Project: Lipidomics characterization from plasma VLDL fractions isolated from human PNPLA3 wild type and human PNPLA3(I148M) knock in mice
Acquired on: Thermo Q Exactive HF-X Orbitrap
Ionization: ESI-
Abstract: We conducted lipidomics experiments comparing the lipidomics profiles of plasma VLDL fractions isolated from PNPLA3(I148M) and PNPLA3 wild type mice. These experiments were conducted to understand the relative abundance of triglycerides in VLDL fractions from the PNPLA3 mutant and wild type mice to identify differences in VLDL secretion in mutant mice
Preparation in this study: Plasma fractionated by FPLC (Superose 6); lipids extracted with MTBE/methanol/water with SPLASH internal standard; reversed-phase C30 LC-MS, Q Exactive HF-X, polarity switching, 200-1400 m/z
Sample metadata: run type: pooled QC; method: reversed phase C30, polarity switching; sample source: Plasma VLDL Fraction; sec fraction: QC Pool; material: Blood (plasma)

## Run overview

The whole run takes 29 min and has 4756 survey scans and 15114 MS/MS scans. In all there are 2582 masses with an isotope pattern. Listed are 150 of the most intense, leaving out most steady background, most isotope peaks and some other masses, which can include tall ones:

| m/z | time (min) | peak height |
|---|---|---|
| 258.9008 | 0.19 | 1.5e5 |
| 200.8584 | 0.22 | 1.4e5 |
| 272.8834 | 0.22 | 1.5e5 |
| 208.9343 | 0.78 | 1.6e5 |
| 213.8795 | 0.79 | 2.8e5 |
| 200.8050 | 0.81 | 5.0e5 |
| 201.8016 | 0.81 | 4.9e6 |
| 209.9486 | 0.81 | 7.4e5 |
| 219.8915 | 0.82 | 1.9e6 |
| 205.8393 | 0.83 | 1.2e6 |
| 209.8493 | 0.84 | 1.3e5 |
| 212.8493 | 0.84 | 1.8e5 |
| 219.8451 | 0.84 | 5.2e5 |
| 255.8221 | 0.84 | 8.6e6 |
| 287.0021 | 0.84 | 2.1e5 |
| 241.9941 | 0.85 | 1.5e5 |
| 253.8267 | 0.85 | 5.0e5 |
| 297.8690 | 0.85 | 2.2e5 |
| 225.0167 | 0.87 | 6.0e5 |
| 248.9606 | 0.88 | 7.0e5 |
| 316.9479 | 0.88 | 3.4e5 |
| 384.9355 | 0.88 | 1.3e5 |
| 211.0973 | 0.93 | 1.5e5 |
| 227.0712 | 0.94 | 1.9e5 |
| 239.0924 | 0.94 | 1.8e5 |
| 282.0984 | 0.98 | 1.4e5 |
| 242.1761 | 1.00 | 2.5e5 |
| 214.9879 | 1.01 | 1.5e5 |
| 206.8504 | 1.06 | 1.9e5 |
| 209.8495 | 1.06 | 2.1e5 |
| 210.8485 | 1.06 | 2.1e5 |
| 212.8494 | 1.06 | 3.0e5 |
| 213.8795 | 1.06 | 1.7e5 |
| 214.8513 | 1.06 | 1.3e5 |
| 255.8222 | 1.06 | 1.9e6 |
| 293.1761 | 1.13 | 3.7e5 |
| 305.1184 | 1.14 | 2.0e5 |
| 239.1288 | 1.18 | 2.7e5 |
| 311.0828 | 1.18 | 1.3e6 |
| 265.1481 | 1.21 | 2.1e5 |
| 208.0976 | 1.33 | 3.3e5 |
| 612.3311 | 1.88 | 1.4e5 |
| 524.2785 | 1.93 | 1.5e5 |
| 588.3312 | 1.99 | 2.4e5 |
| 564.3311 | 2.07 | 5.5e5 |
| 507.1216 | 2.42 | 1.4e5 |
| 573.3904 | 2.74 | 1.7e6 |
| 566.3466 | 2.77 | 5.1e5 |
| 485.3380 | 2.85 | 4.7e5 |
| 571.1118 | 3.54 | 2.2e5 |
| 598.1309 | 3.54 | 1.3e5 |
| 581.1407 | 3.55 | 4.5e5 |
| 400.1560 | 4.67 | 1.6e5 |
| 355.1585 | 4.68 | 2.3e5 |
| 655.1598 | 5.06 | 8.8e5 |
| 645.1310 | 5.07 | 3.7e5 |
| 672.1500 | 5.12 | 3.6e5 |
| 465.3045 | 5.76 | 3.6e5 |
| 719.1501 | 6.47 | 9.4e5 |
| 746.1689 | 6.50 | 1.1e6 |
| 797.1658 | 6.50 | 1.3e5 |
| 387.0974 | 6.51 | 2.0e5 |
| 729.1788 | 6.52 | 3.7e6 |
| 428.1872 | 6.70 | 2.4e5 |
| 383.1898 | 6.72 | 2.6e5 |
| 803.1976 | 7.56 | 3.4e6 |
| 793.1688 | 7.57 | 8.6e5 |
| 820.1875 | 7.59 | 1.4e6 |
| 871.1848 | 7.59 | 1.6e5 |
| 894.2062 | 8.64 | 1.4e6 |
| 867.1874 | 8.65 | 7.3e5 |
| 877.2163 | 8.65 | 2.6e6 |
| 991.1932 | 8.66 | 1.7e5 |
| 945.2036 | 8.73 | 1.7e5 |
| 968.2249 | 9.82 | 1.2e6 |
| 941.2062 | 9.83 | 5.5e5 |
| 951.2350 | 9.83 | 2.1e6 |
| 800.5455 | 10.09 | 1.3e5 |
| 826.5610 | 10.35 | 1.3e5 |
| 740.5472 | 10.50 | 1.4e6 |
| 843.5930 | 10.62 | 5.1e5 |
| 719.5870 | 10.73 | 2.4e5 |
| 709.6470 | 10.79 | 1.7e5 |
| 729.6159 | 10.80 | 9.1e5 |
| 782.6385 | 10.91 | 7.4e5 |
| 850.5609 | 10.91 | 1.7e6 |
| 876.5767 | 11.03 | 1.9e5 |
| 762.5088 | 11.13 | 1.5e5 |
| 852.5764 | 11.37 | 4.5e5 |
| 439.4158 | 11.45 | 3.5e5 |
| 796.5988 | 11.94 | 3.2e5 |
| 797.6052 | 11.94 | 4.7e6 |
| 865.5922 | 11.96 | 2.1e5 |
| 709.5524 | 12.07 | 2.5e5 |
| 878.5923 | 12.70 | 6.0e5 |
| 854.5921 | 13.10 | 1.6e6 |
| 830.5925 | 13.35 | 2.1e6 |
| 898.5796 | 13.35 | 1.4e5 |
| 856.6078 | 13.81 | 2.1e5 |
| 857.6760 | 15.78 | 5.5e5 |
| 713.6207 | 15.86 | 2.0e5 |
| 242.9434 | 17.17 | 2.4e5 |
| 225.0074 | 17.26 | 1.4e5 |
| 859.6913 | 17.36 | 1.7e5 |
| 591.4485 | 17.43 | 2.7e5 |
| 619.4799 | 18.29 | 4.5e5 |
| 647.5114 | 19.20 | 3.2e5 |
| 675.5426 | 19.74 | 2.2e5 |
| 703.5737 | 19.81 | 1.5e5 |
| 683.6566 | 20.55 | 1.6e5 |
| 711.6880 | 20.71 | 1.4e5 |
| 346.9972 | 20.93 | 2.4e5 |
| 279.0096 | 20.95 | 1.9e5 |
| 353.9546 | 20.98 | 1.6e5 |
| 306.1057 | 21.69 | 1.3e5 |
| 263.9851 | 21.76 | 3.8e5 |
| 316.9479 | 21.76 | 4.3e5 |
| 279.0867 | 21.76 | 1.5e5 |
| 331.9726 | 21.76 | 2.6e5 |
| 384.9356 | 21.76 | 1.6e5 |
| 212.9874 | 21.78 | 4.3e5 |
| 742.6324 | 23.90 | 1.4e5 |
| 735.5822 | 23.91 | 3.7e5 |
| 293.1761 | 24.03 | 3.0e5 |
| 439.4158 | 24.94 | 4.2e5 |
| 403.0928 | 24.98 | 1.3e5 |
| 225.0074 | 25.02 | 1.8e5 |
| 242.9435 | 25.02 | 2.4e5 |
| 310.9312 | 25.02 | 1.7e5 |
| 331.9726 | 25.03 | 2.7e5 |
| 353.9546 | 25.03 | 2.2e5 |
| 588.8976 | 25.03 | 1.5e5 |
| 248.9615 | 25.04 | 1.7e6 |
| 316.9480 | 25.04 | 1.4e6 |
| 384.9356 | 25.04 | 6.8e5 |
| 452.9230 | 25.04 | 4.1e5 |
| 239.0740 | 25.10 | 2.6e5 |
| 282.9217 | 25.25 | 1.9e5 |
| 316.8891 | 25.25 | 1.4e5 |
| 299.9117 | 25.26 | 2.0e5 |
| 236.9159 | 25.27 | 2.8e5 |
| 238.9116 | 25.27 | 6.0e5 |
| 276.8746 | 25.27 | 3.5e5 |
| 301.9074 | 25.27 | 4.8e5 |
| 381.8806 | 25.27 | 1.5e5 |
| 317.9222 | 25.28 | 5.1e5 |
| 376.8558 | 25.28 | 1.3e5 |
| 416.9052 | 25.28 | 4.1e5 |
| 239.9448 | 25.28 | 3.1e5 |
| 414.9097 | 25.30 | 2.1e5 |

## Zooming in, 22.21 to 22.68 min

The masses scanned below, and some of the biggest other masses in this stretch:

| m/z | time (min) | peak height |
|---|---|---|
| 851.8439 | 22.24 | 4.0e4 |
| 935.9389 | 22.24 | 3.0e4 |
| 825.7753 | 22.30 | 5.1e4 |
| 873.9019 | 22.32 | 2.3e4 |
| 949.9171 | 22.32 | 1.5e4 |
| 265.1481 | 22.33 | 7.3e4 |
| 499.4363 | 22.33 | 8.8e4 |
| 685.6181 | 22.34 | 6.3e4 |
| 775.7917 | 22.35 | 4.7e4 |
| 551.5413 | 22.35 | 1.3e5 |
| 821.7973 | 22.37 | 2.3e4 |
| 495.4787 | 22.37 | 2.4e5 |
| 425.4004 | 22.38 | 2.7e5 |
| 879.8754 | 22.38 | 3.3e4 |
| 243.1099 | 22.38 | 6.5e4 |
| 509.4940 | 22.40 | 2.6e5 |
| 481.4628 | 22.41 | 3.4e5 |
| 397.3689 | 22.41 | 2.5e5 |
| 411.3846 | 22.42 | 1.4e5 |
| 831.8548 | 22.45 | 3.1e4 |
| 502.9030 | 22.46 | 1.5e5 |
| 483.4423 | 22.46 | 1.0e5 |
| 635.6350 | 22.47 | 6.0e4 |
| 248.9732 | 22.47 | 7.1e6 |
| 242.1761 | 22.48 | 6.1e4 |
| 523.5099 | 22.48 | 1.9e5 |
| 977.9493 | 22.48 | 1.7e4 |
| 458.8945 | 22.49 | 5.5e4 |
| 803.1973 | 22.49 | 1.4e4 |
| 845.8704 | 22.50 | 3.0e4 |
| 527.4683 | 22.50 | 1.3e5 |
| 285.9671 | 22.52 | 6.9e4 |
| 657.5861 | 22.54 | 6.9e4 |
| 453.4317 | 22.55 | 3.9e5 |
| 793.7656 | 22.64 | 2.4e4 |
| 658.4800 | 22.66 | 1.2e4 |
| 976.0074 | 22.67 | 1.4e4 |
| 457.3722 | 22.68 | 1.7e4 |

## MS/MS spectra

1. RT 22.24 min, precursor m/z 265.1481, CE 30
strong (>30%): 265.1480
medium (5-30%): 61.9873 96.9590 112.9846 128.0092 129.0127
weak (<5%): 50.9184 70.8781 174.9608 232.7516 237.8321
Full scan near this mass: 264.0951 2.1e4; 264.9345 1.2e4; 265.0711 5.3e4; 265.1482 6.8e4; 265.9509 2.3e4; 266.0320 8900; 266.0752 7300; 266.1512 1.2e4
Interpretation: Ion formula C12H25O4S-; adduct and structure open.

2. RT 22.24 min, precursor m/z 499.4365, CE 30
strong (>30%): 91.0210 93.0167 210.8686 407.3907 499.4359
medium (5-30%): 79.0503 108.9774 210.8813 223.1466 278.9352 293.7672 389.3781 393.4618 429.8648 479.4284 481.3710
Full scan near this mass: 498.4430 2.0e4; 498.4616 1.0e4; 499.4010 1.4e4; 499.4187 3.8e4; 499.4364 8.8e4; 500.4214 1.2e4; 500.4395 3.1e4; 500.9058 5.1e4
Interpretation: Ion formula C30H59O5-; adduct and structure open. Another ion of the same compound would help confirm this. Some main peaks are unassigned, so the spectrum may be mixed.

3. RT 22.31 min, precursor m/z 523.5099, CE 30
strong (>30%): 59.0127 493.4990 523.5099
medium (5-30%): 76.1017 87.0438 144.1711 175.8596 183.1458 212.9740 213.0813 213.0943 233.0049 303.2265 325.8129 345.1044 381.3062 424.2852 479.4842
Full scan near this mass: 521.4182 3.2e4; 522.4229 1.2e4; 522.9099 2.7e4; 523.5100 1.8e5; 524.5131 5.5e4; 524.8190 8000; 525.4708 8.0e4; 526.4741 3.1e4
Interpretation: Tentative composition C34H67O3-. This scan alone may not settle the call. Estimated probability 0.83.
Peaks: m/z 523.5099 precursor; m/z 493.4990 C33H65O2- (CH2O lost); m/z 59.0127 C2H3O2-

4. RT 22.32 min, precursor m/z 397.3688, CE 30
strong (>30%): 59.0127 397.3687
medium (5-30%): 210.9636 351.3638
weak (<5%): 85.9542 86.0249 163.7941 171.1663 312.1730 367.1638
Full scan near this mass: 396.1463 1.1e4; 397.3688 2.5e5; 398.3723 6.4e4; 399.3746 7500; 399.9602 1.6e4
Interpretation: Ion formula C25H49O3-; adduct and structure open.

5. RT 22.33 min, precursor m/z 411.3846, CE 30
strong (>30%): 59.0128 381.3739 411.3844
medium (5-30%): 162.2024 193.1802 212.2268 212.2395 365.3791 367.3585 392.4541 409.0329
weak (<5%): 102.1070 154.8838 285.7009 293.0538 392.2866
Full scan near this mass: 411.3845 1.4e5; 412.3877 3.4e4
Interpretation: Ion formula C26H51O3-; adduct and structure open. Estimated probability 0.99.
Peaks: m/z 411.3844 precursor; m/z 381.3739 C25H49O2- (CH2O lost); m/z 367.3585 C24H47O2- (C2H4O lost); m/z 365.3791 C25H49O- (CH2O2 lost); m/z 59.0128 C2H3O2-

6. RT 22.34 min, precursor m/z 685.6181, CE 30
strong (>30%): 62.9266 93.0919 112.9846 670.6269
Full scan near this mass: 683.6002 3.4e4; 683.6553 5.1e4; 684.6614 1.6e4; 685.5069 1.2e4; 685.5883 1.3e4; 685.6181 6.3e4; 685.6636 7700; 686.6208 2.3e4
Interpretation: Likely inorganic or metal-containing ion. Estimated probability 0.65.

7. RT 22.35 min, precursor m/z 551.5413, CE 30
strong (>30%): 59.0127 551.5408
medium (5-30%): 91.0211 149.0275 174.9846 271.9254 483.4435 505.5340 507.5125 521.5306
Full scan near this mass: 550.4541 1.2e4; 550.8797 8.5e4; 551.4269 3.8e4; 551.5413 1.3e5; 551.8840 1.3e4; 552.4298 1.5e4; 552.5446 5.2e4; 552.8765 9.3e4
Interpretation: Ion formula C36H71O3-; adduct and structure open.

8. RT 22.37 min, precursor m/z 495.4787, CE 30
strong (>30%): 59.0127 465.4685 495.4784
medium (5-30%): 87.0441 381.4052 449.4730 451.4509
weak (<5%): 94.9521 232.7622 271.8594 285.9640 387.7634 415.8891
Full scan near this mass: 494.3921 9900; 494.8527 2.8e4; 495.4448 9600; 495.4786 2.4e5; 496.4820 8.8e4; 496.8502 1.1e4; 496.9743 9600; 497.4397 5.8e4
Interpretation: Ion formula C32H63O3-; adduct and structure open.

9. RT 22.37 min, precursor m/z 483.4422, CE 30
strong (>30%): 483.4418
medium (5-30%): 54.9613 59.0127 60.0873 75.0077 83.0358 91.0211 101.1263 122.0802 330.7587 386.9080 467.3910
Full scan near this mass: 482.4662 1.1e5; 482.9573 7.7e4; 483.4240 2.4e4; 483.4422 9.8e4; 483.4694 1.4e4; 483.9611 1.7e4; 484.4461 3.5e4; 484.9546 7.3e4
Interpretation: Tentative composition C30H59O4-. This scan alone may not settle the call. The spectrum may be mixed.

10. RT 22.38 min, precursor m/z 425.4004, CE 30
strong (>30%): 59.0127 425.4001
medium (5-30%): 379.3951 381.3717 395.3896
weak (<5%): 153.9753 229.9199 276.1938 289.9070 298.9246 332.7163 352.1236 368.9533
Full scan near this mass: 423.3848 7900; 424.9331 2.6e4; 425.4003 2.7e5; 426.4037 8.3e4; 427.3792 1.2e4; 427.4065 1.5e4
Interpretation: Ion formula C27H53O3-; adduct and structure open.

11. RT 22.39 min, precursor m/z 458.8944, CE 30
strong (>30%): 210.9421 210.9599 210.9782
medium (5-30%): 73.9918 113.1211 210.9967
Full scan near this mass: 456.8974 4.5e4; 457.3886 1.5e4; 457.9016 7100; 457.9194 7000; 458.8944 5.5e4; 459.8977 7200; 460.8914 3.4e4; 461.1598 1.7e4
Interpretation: Likely inorganic or metal-containing ion. Estimated probability 0.65.

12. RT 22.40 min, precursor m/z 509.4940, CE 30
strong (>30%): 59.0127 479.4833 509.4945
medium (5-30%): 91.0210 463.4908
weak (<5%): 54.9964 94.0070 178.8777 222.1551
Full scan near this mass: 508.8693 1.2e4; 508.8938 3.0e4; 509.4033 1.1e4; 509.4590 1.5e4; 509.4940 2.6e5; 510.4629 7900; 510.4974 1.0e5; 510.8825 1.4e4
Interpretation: Tentative composition C33H65O3-.

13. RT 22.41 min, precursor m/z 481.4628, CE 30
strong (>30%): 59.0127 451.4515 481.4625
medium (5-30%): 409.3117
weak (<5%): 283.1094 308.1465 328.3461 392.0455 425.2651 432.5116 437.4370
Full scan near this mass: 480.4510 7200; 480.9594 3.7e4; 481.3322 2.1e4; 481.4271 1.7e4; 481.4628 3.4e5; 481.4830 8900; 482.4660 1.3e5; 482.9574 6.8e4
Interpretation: Ion formula C31H61O3-; adduct and structure open.

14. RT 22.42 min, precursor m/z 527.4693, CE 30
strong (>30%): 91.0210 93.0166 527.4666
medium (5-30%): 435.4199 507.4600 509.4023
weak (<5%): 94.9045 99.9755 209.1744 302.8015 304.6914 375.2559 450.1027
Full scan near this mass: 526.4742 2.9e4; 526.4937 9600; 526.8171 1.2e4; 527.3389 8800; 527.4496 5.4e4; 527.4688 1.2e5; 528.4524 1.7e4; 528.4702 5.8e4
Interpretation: Tentative composition C32H63O5-. Another ion of the same compound would help confirm this.

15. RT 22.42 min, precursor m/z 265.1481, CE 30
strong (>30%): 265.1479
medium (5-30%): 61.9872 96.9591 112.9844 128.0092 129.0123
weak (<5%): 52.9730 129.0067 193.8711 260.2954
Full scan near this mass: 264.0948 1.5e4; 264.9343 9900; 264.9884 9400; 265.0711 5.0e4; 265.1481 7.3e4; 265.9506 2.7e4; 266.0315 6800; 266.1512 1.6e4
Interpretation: Ion formula C12H25O4S-; adduct and structure open.

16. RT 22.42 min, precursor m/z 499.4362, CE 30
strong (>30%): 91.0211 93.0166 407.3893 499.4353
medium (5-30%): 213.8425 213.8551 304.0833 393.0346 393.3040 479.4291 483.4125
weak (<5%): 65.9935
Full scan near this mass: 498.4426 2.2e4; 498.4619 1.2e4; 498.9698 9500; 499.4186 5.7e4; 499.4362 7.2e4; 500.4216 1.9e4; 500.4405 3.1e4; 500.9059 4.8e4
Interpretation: Tentative composition C30H59O5-. Another ion of the same compound would help confirm this. The spectrum may be mixed.

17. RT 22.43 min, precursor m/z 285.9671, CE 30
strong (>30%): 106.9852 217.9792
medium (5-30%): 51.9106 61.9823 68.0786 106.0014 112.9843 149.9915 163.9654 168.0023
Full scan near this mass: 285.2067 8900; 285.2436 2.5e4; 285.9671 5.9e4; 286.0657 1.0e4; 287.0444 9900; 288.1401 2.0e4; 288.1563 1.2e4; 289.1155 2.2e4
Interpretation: Likely inorganic or metal-containing ion. Estimated probability 0.80.

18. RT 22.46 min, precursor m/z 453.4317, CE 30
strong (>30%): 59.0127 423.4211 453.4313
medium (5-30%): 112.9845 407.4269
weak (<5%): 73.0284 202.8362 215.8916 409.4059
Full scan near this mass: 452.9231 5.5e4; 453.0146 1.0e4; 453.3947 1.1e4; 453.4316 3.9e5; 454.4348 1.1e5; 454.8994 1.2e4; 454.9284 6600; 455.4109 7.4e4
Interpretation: Ion formula C29H57O3-; adduct and structure open. Estimated probability 0.99.
Peaks: m/z 453.4313 precursor; m/z 423.4211 C28H55O2- (CH2O lost); m/z 59.0127 C2H3O2-

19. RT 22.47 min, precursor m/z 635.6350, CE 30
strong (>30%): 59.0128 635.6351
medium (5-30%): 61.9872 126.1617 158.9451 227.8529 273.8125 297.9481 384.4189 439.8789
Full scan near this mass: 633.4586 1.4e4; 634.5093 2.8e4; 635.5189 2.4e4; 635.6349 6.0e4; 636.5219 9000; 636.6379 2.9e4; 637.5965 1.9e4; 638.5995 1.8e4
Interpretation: Likely inorganic or metal-containing ion. Estimated probability 0.65.

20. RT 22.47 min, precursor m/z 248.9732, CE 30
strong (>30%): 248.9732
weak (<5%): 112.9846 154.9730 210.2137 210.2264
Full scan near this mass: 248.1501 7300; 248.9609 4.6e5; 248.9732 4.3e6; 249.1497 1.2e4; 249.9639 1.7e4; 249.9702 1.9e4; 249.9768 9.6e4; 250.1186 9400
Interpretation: Likely inorganic or metal-containing ion. Estimated probability 0.65.

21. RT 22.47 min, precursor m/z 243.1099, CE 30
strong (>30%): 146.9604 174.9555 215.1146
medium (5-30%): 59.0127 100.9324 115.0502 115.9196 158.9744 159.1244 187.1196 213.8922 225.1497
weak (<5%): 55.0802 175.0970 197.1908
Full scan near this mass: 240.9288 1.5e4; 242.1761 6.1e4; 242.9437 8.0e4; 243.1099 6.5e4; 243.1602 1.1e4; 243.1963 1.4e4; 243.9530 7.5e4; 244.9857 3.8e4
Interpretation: Tentative composition C9H15N4O4-. Another ion of the same compound would help confirm this. Some main peaks are unassigned, so the spectrum may be mixed. The spectrum may be mixed.

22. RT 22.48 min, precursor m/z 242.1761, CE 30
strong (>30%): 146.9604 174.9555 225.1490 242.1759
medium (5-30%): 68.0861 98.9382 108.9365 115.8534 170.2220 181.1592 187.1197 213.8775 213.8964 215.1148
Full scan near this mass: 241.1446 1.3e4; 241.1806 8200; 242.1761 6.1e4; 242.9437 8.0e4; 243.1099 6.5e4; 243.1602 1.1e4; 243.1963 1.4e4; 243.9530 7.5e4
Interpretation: Tentative composition C13H24NO3-. The call may need more than this one scan.

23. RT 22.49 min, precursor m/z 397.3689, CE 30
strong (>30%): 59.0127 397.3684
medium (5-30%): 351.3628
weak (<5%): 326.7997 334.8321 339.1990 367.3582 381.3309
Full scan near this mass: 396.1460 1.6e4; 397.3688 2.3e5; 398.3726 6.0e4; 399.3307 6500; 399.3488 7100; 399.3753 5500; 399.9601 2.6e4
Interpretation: Ion formula C25H49O3-; adduct and structure open. Estimated probability 1.00.
Peaks: m/z 397.3684 precursor; m/z 367.3582 C24H47O2- (CH2O lost); m/z 351.3628 C24H47O- (CH2O2 lost); m/z 59.0127 C2H3O2-

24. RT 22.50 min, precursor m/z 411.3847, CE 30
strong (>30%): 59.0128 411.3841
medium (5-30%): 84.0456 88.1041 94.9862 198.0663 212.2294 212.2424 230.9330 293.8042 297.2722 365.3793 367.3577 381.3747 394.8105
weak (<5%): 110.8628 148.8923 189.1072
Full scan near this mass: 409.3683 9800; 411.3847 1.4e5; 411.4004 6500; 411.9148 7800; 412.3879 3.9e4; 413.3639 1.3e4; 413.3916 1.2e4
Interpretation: Ion formula C26H51O3-; adduct and structure open.

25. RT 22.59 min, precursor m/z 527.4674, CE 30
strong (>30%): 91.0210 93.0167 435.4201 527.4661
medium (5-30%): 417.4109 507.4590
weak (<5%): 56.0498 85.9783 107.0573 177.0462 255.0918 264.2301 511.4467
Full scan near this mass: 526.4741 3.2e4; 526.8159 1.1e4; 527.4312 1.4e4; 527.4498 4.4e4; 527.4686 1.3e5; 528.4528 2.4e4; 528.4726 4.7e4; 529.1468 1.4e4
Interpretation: Tentative composition C32H63O5-. Another ion of the same compound would help confirm this.

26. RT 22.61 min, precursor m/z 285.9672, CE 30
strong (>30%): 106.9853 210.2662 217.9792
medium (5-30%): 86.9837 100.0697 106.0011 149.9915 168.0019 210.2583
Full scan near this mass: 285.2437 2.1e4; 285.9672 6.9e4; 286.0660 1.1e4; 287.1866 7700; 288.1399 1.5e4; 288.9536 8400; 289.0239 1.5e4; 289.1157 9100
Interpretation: Likely inorganic or metal-containing ion. Estimated probability 0.80.

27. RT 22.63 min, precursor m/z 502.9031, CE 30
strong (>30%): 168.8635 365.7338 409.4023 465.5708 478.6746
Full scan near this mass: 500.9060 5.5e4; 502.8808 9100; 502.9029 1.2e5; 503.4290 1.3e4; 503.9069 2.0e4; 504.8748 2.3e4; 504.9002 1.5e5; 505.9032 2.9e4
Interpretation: Likely inorganic or metal-containing ion. Estimated probability 0.65.

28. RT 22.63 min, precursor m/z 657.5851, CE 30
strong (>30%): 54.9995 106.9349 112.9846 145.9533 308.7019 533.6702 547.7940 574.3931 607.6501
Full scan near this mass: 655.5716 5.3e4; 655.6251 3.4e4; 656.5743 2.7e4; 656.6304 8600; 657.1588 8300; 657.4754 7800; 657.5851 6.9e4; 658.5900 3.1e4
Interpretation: Likely inorganic or metal-containing ion. Estimated probability 0.65.

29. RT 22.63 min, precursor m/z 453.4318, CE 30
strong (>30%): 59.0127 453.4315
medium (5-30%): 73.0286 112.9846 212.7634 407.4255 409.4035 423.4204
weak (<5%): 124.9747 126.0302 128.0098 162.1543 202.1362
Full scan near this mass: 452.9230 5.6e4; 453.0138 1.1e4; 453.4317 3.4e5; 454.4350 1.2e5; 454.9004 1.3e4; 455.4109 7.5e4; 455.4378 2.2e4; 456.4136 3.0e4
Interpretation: Ion formula C29H57O3-; adduct and structure open.

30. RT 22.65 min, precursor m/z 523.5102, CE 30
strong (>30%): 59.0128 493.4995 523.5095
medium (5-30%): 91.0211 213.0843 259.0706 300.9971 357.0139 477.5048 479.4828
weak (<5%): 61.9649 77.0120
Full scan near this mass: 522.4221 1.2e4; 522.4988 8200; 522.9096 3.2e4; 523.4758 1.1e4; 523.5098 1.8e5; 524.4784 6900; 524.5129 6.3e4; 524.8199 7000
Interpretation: Tentative composition C34H67O3-. Estimated probability 0.85.
Peaks: m/z 523.5095 precursor; m/z 493.4995 C33H65O2- (CH2O lost); m/z 479.4828 C32H63O2- (C2H4O lost); m/z 59.0128 C2H3O2-

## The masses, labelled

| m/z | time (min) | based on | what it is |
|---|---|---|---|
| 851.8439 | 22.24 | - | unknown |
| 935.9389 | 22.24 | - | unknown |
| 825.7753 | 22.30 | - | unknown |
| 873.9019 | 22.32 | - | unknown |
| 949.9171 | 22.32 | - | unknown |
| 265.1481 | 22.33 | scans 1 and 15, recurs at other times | probably C12H25O4S- (perhaps background, or a peak's tail) |
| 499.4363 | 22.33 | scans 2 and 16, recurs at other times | probably C30H59O5- (the spectrum may be mixed) (perhaps background, or a peak's tail) |
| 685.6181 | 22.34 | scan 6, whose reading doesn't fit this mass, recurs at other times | unknown (perhaps background, or a peak's tail) |
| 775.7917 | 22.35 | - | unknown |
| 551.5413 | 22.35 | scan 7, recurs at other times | probably C36H71O3- (perhaps background, or a peak's tail) |
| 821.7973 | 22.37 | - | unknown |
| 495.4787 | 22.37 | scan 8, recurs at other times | probably C32H63O3- (perhaps background, or a peak's tail) |
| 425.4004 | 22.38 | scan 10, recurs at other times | probably C27H53O3- (perhaps background, or a peak's tail) |
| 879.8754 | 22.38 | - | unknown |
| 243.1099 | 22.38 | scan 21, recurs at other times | tentatively C9H15N4O4- (the spectrum may be mixed) (perhaps background, or a peak's tail) |
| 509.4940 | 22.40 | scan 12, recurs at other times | tentatively C33H65O3- (perhaps background, or a peak's tail) |
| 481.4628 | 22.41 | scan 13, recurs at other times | probably C31H61O3- (perhaps background, or a peak's tail) |
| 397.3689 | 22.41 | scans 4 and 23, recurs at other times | probably C25H49O3- (perhaps background, or a peak's tail) |
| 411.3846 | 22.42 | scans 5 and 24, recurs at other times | C26H51O3- (perhaps background, or a peak's tail) |
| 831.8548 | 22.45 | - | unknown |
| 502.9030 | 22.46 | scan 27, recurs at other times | probably an inorganic or metal-containing ion (perhaps background, or a peak's tail) |
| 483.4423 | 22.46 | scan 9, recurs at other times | tentatively C30H59O4- (the spectrum may be mixed) (perhaps background, or a peak's tail) |
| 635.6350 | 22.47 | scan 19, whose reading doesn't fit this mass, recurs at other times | unknown (perhaps background, or a peak's tail) |
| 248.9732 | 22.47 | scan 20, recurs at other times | probably an inorganic or metal-containing ion (perhaps background, or a peak's tail) |
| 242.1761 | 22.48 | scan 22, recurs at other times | tentatively C13H24NO3- (perhaps background, or a peak's tail) |
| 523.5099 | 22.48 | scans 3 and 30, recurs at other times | tentatively C34H67O3- (perhaps background, or a peak's tail) |
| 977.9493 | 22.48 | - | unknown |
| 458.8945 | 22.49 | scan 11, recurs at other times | probably an inorganic or metal-containing ion (perhaps background, or a peak's tail) |
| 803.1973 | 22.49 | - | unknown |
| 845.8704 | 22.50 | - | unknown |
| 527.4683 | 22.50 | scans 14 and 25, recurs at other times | tentatively C32H63O5- (perhaps background, or a peak's tail) |
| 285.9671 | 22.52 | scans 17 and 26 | probably an inorganic or metal-containing ion |
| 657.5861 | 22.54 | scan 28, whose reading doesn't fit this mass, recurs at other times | unknown (perhaps background, or a peak's tail) |
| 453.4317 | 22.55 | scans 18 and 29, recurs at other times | C29H57O3- (perhaps background, or a peak's tail) |
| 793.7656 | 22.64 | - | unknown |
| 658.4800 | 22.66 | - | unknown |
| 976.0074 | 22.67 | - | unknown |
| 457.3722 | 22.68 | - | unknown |